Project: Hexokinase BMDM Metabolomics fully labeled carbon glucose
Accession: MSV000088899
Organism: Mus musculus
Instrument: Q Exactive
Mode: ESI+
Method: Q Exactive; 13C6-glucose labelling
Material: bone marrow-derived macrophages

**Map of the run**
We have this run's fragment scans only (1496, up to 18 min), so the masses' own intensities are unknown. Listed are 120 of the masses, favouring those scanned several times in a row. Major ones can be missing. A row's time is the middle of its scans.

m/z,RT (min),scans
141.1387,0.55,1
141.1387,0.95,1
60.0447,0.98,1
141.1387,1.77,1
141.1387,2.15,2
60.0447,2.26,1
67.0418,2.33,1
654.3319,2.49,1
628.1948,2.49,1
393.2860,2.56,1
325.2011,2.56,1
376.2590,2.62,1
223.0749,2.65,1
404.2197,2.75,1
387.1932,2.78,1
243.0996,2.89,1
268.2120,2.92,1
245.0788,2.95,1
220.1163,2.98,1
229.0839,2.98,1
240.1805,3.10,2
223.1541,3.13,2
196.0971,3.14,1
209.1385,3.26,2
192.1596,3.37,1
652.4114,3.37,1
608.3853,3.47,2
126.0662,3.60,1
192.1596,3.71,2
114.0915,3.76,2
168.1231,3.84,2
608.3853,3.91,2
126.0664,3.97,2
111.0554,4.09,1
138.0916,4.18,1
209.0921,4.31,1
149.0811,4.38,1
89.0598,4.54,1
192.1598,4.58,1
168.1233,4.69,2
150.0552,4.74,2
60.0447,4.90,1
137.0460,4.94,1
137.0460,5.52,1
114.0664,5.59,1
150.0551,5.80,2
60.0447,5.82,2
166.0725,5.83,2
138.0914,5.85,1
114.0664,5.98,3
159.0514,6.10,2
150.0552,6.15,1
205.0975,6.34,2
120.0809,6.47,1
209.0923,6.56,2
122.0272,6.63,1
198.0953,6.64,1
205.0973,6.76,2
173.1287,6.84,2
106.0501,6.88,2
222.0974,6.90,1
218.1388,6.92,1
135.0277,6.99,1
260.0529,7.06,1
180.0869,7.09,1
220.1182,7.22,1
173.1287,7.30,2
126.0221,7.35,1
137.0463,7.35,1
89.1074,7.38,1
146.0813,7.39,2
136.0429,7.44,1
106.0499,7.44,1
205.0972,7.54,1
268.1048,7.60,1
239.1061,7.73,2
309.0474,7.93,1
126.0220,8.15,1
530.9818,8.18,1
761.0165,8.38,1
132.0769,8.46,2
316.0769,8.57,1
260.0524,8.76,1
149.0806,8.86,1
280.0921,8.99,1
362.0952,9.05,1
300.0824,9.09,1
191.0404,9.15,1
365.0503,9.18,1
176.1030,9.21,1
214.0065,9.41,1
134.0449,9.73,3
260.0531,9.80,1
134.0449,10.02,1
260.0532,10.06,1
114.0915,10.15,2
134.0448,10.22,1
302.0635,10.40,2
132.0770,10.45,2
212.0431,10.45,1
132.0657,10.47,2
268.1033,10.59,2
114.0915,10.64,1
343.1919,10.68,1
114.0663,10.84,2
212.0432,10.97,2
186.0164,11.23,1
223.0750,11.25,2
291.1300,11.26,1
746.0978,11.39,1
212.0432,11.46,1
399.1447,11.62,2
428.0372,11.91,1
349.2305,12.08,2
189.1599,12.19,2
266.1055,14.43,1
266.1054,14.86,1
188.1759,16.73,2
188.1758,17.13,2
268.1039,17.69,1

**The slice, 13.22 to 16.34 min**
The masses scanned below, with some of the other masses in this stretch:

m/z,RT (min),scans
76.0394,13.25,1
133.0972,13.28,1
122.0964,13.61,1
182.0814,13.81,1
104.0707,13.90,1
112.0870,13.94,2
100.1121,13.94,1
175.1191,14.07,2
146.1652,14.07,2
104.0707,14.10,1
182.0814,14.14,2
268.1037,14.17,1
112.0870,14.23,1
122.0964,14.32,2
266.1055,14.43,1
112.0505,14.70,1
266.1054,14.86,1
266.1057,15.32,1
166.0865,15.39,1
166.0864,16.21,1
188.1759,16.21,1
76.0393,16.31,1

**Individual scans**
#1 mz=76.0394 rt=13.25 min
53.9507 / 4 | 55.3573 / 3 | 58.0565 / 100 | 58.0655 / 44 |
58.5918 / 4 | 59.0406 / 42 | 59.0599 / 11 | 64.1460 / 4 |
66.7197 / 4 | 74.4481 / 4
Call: The ion is C2H6NO2+. Some main peaks are unassigned, so the spectrum may be mixed.

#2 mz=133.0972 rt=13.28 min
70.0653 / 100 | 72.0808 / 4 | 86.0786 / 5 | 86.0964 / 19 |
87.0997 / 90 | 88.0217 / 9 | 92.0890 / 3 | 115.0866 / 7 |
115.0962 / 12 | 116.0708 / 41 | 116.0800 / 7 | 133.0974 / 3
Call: [M+H]+ of C5H12N2O2; best candidate, uncertain: Ornithine, NCCCC(N)C(=O)O. Estimated probability 0.58. Class: Carboxylic acids and derivatives.
Candidates for C5H12N2O2 [M+H]+, with the chance of each: Ornithine, NCCCC(N)C(=O)O, p=58% | not listed, p=42%
Peak formulas, by exact mass: 70.0653: C4H8N+ (loss of CH5NO2) | 115.0866: C5H11N2O+ (loss of H2O) | 116.0708: C5H10NO2+ (loss of NH3) | 133.0974: precursor

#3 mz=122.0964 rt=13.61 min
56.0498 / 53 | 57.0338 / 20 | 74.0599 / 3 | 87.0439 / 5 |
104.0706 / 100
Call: The ion is C8H12N+.

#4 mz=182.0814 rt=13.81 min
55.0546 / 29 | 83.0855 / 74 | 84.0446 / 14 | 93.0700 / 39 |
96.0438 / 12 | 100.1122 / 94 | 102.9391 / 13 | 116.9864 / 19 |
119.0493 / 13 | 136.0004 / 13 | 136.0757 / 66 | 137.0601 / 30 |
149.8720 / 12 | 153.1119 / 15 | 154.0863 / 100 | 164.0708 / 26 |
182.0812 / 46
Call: The ion is C9H12NO3+. Estimated probability 1.00.
Candidates for C9H11NO3 [M+H]+, with the chance of each: Tyrosine, NC(Cc1ccc(O)cc1)C(=O)O, p=16% | CC12C(=O)N=C(O)C1C1CCC2O1, p=5% | not listed, p=79%
Peak formulas, by exact mass: 55.0546: C4H7+ | 83.0855: C6H11+ (loss of C3HNO3) | 84.0446: C4H6NO+ (loss of C5H6O2) | 93.0700: C7H9+ (loss of C2H3NO3) | 96.0438: C5H6NO+ (loss of C4H6O2) | 119.0493: C8H7O+ (loss of CH5NO2) | 136.0757: C8H10NO+ (loss of CH2O2) | 137.0601: C8H9O2+ (loss of CH3NO) | 154.0863: C8H12NO2+ (loss of CO) | 164.0708: C9H10NO2+ (loss of H2O) | 182.0812: precursor

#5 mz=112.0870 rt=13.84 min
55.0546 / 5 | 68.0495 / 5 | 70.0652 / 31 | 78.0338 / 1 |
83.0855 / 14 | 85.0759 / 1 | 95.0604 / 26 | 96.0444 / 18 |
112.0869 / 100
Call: Ion C5H10N3+, likely [M+H]+ of C5H9N3; structure open. Estimated probability 0.97.
Candidates for C5H9N3 [M+H]+, with the chance of each: 2,5-dihydropyrrole-1-carboximidamide, N=C(N)N1CC=CC1, p=23% | 5-imino-3,4-dihydro-2H-pyridin-6-amine, N=C1CCCN=C1N, p=13% | 6-methyl-4,5-dihydropyrimidin-2-amine, CC1=NC(N)=NCC1, p=7% | not listed, p=57%
Peak formulas, by exact mass: 55.0546: C4H7+ (loss of CH3N3) | 68.0495: C4H6N+ (loss of CH4N2) | 70.0652: C4H8N+ (loss of CH2N2) | 85.0759: C4H9N2+ (loss of HCN) | 95.0604: C5H7N2+ (loss of NH3) | 112.0869: precursor

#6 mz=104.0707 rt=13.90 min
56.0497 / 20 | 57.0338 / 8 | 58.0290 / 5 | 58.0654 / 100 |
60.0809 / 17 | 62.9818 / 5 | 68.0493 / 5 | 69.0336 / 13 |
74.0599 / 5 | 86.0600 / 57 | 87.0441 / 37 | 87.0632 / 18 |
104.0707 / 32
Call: The ion is C4H10NO2+. Estimated probability 1.00.
Peak formulas, by exact mass: 56.0497: C3H6N+ (loss of CH4O2) | 57.0338: C3H5O+ (loss of CH5NO) | 58.0290: C2H4NO+ (loss of C2H6O) | 58.0654: C3H8N+ (loss of CH2O2) | 60.0809: C3H10N+ (loss of CO2) | 68.0493: C4H6N+ (loss of 2 H2O) | 69.0336: C4H5O+ (loss of H2O + NH3) | 74.0599: C3H8NO+ (loss of CH2O) | 86.0600: C4H8NO+ (loss of H2O) | 87.0441: C4H7O2+ (loss of NH3) | 104.0707: precursor

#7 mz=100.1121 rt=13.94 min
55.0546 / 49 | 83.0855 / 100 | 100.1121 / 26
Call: The ion is C6H14N+. Estimated probability 1.00.
Peak formulas, by exact mass: 55.0546: C4H7+ (loss of C2H7N) | 83.0855: C6H11+ (loss of NH3) | 100.1121: precursor

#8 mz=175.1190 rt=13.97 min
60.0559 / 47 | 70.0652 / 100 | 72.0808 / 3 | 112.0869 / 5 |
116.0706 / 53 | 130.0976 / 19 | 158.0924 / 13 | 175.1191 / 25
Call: Level 2: Arginine | C6H14N4O2 | [M+H]+ | N=C(N)NCCCC(N)C(=O)O. (Organic acids and derivatives > Carboxylic acids and derivatives).
Peak formulas, by exact mass: 70.0652: C4H8N+ | 72.0808: C4H10N+ | 112.0869: C5H10N3+ (loss of CH5NO2) | 116.0706: C5H10NO2+ (piece *CCCC(N)C(=O)O) | 130.0976: C5H12N3O+ (loss of CH3NO) | 158.0924: C6H12N3O2+ (loss of NH3) | 175.1191: precursor

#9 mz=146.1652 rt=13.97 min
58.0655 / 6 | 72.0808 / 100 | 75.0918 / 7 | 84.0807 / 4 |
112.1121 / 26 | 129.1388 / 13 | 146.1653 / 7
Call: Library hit: spermidine; C7H19N3; [M+H]+; NCCCCNCCCN. Belongs to Organic nitrogen compounds / Organonitrogen compounds.
Peak formulas, by exact mass: 58.0655: C3H8N+ (loss of C4H12N2) | 72.0808: C4H10N+ (piece *CCCCN) | 75.0918: C3H11N2+ (loss of C4H9N) | 129.1388: C7H17N2+ (loss of NH3) | 146.1653: precursor

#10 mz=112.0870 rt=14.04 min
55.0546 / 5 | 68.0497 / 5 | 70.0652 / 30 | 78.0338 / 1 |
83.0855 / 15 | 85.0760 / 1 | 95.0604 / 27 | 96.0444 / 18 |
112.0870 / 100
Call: Ion C5H10N3+, likely [M+H]+ of C5H9N3; structure open. Estimated probability 0.97.
Candidates for C5H9N3 [M+H]+, with the chance of each: 2,5-dihydropyrrole-1-carboximidamide, N=C(N)N1CC=CC1, p=23% | 5-imino-3,4-dihydro-2H-pyridin-6-amine, N=C1CCCN=C1N, p=13% | 6-methyl-4,5-dihydropyrimidin-2-amine, CC1=NC(N)=NCC1, p=7% | not listed, p=57%
Peak formulas, by exact mass: 55.0546: C4H7+ (loss of CH3N3) | 68.0497: C4H6N+ (loss of CH4N2) | 70.0652: C4H8N+ (loss of CH2N2) | 85.0760: C4H9N2+ (loss of HCN) | 95.0604: C5H7N2+ (loss of NH3) | 112.0870: precursor

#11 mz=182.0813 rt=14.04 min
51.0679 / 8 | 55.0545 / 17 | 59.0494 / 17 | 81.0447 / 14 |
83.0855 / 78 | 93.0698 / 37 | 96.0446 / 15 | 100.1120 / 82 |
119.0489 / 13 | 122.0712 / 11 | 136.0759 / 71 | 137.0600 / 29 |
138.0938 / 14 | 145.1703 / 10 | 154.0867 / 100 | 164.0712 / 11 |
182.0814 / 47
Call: The ion is C9H12NO3+. Estimated probability 1.00.
Candidates for C9H11NO3 [M+H]+, with the chance of each: Tyrosine, NC(Cc1ccc(O)cc1)C(=O)O, p=16% | CC12C(=O)N=C(O)C1C1CCC2O1, p=5% | not listed, p=79%
Peak formulas, by exact mass: 55.0545: C4H7+ | 59.0494: C3H7O+ | 83.0855: C6H11+ (loss of C3HNO3) | 93.0698: C7H9+ (loss of C2H3NO3) | 96.0446: C5H6NO+ (loss of C4H6O2) | 119.0489: C8H7O+ (loss of CH5NO2) | 136.0759: C8H10NO+ (loss of CH2O2) | 137.0600: C8H9O2+ (loss of CH3NO) | 154.0867: C8H12NO2+ (loss of CO) | 164.0712: C9H10NO2+ (loss of H2O) | 182.0814: precursor

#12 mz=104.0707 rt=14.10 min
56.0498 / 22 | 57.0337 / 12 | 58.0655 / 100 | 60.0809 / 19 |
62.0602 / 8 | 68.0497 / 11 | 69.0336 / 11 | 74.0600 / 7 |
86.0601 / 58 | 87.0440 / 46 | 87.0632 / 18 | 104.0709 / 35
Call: Ion C4H10NO2+, likely [M+H]+ of C4H9NO2; structure open. Estimated probability 0.90.
Peak formulas, by exact mass: 56.0498: C3H6N+ (loss of CH4O2) | 57.0337: C3H5O+ (loss of CH5NO) | 58.0655: C3H8N+ (loss of CH2O2) | 60.0809: C3H10N+ (loss of CO2) | 62.0602: C2H8NO+ (loss of C2H2O) | 68.0497: C4H6N+ (loss of 2 H2O) | 69.0336: C4H5O+ (loss of H2O + NH3) | 74.0600: C3H8NO+ (loss of CH2O) | 86.0601: C4H8NO+ (loss of H2O) | 87.0440: C4H7O2+ (loss of NH3) | 104.0709: precursor

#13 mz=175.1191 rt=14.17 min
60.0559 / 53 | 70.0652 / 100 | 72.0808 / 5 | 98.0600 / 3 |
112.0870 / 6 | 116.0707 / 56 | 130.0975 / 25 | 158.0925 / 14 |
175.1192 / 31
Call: Putatively Arginine (C6H14N4O2, [M+H]+): N=C(N)NCCCC(N)C(=O)O Isomers are not excluded. Belongs to Organic acids and derivatives > Carboxylic acids and derivatives.
Peak formulas, by exact mass: 70.0652: C4H8N+ | 72.0808: C4H10N+ | 98.0600: C5H8NO+ (loss of CH7N3O) | 112.0870: C5H10N3+ (loss of CH5NO2) | 116.0707: C5H10NO2+ (piece *CCCC(N)C(=O)O) | 130.0975: C5H12N3O+ (loss of CH3NO) | 158.0925: C6H12N3O2+ (loss of NH3) | 175.1192: precursor

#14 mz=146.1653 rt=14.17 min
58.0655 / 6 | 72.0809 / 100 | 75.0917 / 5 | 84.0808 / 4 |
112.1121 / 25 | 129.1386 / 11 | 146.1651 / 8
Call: Level 2: spermidine | C7H19N3 | [M+H]+ | NCCCCNCCCN No standard was run, so an isomer is possible. Belongs to Organic nitrogen compounds / Organonitrogen compounds.
Peak formulas, by exact mass: 58.0655: C3H8N+ (loss of C4H12N2) | 72.0809: C4H10N+ (piece *CCCCN) | 75.0917: C3H11N2+ (loss of C4H9N) | 129.1386: C7H17N2+ (loss of NH3) | 146.1651: precursor

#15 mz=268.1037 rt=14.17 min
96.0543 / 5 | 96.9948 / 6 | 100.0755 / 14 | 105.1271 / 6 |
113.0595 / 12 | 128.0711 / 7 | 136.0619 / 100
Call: Precursor loses C5H8O4 to 136.0619. Low-mass fragments fit 136.0619 C5H6N5+, 128.0711 C6H10NO2+, 113.0595 C6H9O2+, 100.0755 C5H10NO+. Possible markers: 136.0619 (protonated adenine). Ranked ion formulas (unconfirmed): C10H14N5O4+, score 0.23. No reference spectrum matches.

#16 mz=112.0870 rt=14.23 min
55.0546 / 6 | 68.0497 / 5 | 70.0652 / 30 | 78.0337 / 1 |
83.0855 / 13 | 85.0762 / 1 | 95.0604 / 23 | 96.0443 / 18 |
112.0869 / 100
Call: Ion C5H10N3+, likely [M+H]+ of C5H9N3; structure open. Estimated probability 0.97.
Candidates for C5H9N3 [M+H]+, with the chance of each: 2,5-dihydropyrrole-1-carboximidamide, N=C(N)N1CC=CC1, p=23% | 5-imino-3,4-dihydro-2H-pyridin-6-amine, N=C1CCCN=C1N, p=13% | 6-methyl-4,5-dihydropyrimidin-2-amine, CC1=NC(N)=NCC1, p=7% | not listed, p=57%
Peak formulas, by exact mass: 55.0546: C4H7+ (loss of CH3N3) | 68.0497: C4H6N+ (loss of CH4N2) | 70.0652: C4H8N+ (loss of CH2N2) | 95.0604: C5H7N2+ (loss of NH3) | 112.0869: precursor

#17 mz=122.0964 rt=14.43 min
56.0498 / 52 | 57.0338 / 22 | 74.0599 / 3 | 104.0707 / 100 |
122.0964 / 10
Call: The ion is C8H12N+.

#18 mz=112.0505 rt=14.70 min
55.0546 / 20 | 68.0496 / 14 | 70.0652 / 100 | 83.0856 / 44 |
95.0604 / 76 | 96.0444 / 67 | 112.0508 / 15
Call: Ion C4H6N3O+, likely [M+H]+ of C4H5N3O; structure open.

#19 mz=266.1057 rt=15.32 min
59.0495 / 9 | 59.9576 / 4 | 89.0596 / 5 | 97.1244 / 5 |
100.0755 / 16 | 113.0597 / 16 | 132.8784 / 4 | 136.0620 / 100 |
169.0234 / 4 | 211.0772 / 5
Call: Low-mass fragments fit 136.0620 C5H6N5+, 113.0597 C6H9O2+, 100.0755 C5H10NO+, 89.0596 C4H9O2+, 59.0495 C3H7O+. Possible markers: 136.0620 (protonated adenine). Formula: undetermined. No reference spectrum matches.

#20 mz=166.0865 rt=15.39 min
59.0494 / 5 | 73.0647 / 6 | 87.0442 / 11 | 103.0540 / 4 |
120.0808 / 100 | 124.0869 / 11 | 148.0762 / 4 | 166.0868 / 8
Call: [M+H]+ of C9H11NO2; probably Phenylalanine, NC(Cc1ccccc1)C(=O)O or a near isomer. Estimated probability 0.71. Class: Carboxylic acids and derivatives.
Candidates for C9H11NO2 [M+H]+, with the chance of each: Phenylalanine, NC(Cc1ccccc1)C(=O)O, p=45% | not listed, p=55%
Peak formulas, by exact mass: 59.0494: C3H7O+ | 73.0647: C4H9O+ (loss of C5H3NO) | 87.0442: C4H7O2+ (loss of C5H5N) | 120.0808: C8H10N+ (loss of CH2O2) | 166.0868: precursor

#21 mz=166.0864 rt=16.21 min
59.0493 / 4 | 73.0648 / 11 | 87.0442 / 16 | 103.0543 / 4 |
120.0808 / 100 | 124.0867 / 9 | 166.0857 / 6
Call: [M+H]+ of C9H11NO2; probably Phenylalanine, NC(Cc1ccccc1)C(=O)O or a near isomer. Estimated probability 0.71. Class: Carboxylic acids and derivatives.
Candidates for C9H11NO2 [M+H]+, with the chance of each: Phenylalanine, NC(Cc1ccccc1)C(=O)O, p=45% | not listed, p=55%
Peak formulas, by exact mass: 59.0493: C3H7O+ | 73.0648: C4H9O+ (loss of C5H3NO) | 87.0442: C4H7O2+ (loss of C5H5N) | 103.0543: C8H7+ (loss of CH5NO2) | 120.0808: C8H10N+ (loss of CH2O2) | 166.0857: precursor

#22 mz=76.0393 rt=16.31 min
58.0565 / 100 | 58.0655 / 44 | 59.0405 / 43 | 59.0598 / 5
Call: The ion is C2H6NO2+. Some main peaks are unassigned, so the spectrum may be mixed.

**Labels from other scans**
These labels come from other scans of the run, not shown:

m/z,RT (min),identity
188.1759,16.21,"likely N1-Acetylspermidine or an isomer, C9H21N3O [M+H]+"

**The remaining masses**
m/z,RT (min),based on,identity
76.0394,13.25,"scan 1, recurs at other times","probably C2H6NO2+ (the spectrum may be mixed) (perhaps background, or a peak's tail)"
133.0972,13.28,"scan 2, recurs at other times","tentatively Ornithine, C5H12N2O2 [M+H]+ (perhaps background, or a peak's tail)"
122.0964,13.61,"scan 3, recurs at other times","probably C8H12N+ (perhaps background, or a peak's tail)"
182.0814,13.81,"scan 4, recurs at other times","C9H12NO3+ (perhaps background, or a peak's tail)"
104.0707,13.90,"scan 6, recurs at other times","C4H10NO2+ (perhaps background, or a peak's tail)"
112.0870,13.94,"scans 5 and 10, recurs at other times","probably C5H9N3 [M+H]+ (perhaps background, or a peak's tail)"
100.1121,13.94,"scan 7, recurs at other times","C6H14N+ (perhaps background, or a peak's tail)"
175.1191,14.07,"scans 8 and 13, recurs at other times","putatively Arginine, C6H14N4O2 [M+H]+ (perhaps background, or a peak's tail)"
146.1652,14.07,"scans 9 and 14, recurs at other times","putatively spermidine, C7H19N3 [M+H]+ (perhaps background, or a peak's tail)"
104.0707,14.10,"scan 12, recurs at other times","probably C4H9NO2 [M+H]+ (perhaps background, or a peak's tail)"
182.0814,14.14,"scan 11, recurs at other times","C9H12NO3+ (perhaps background, or a peak's tail)"
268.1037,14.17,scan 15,unlabelled
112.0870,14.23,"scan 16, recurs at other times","probably C5H9N3 [M+H]+ (perhaps background, or a peak's tail)"
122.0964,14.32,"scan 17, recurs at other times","probably C8H12N+ (perhaps background, or a peak's tail)"
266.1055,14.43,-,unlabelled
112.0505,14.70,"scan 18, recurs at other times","probably C4H5N3O [M+H]+ (perhaps background, or a peak's tail)"
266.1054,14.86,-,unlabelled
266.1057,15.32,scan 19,unlabelled
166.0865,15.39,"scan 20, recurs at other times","likely Phenylalanine or an isomer, C9H11NO2 [M+H]+ (perhaps background, or a peak's tail)"
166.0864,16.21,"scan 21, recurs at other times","likely Phenylalanine or an isomer, C9H11NO2 [M+H]+ (perhaps background, or a peak's tail)"
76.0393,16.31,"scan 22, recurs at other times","probably C2H6NO2+ (the spectrum may be mixed) (perhaps background, or a peak's tail)"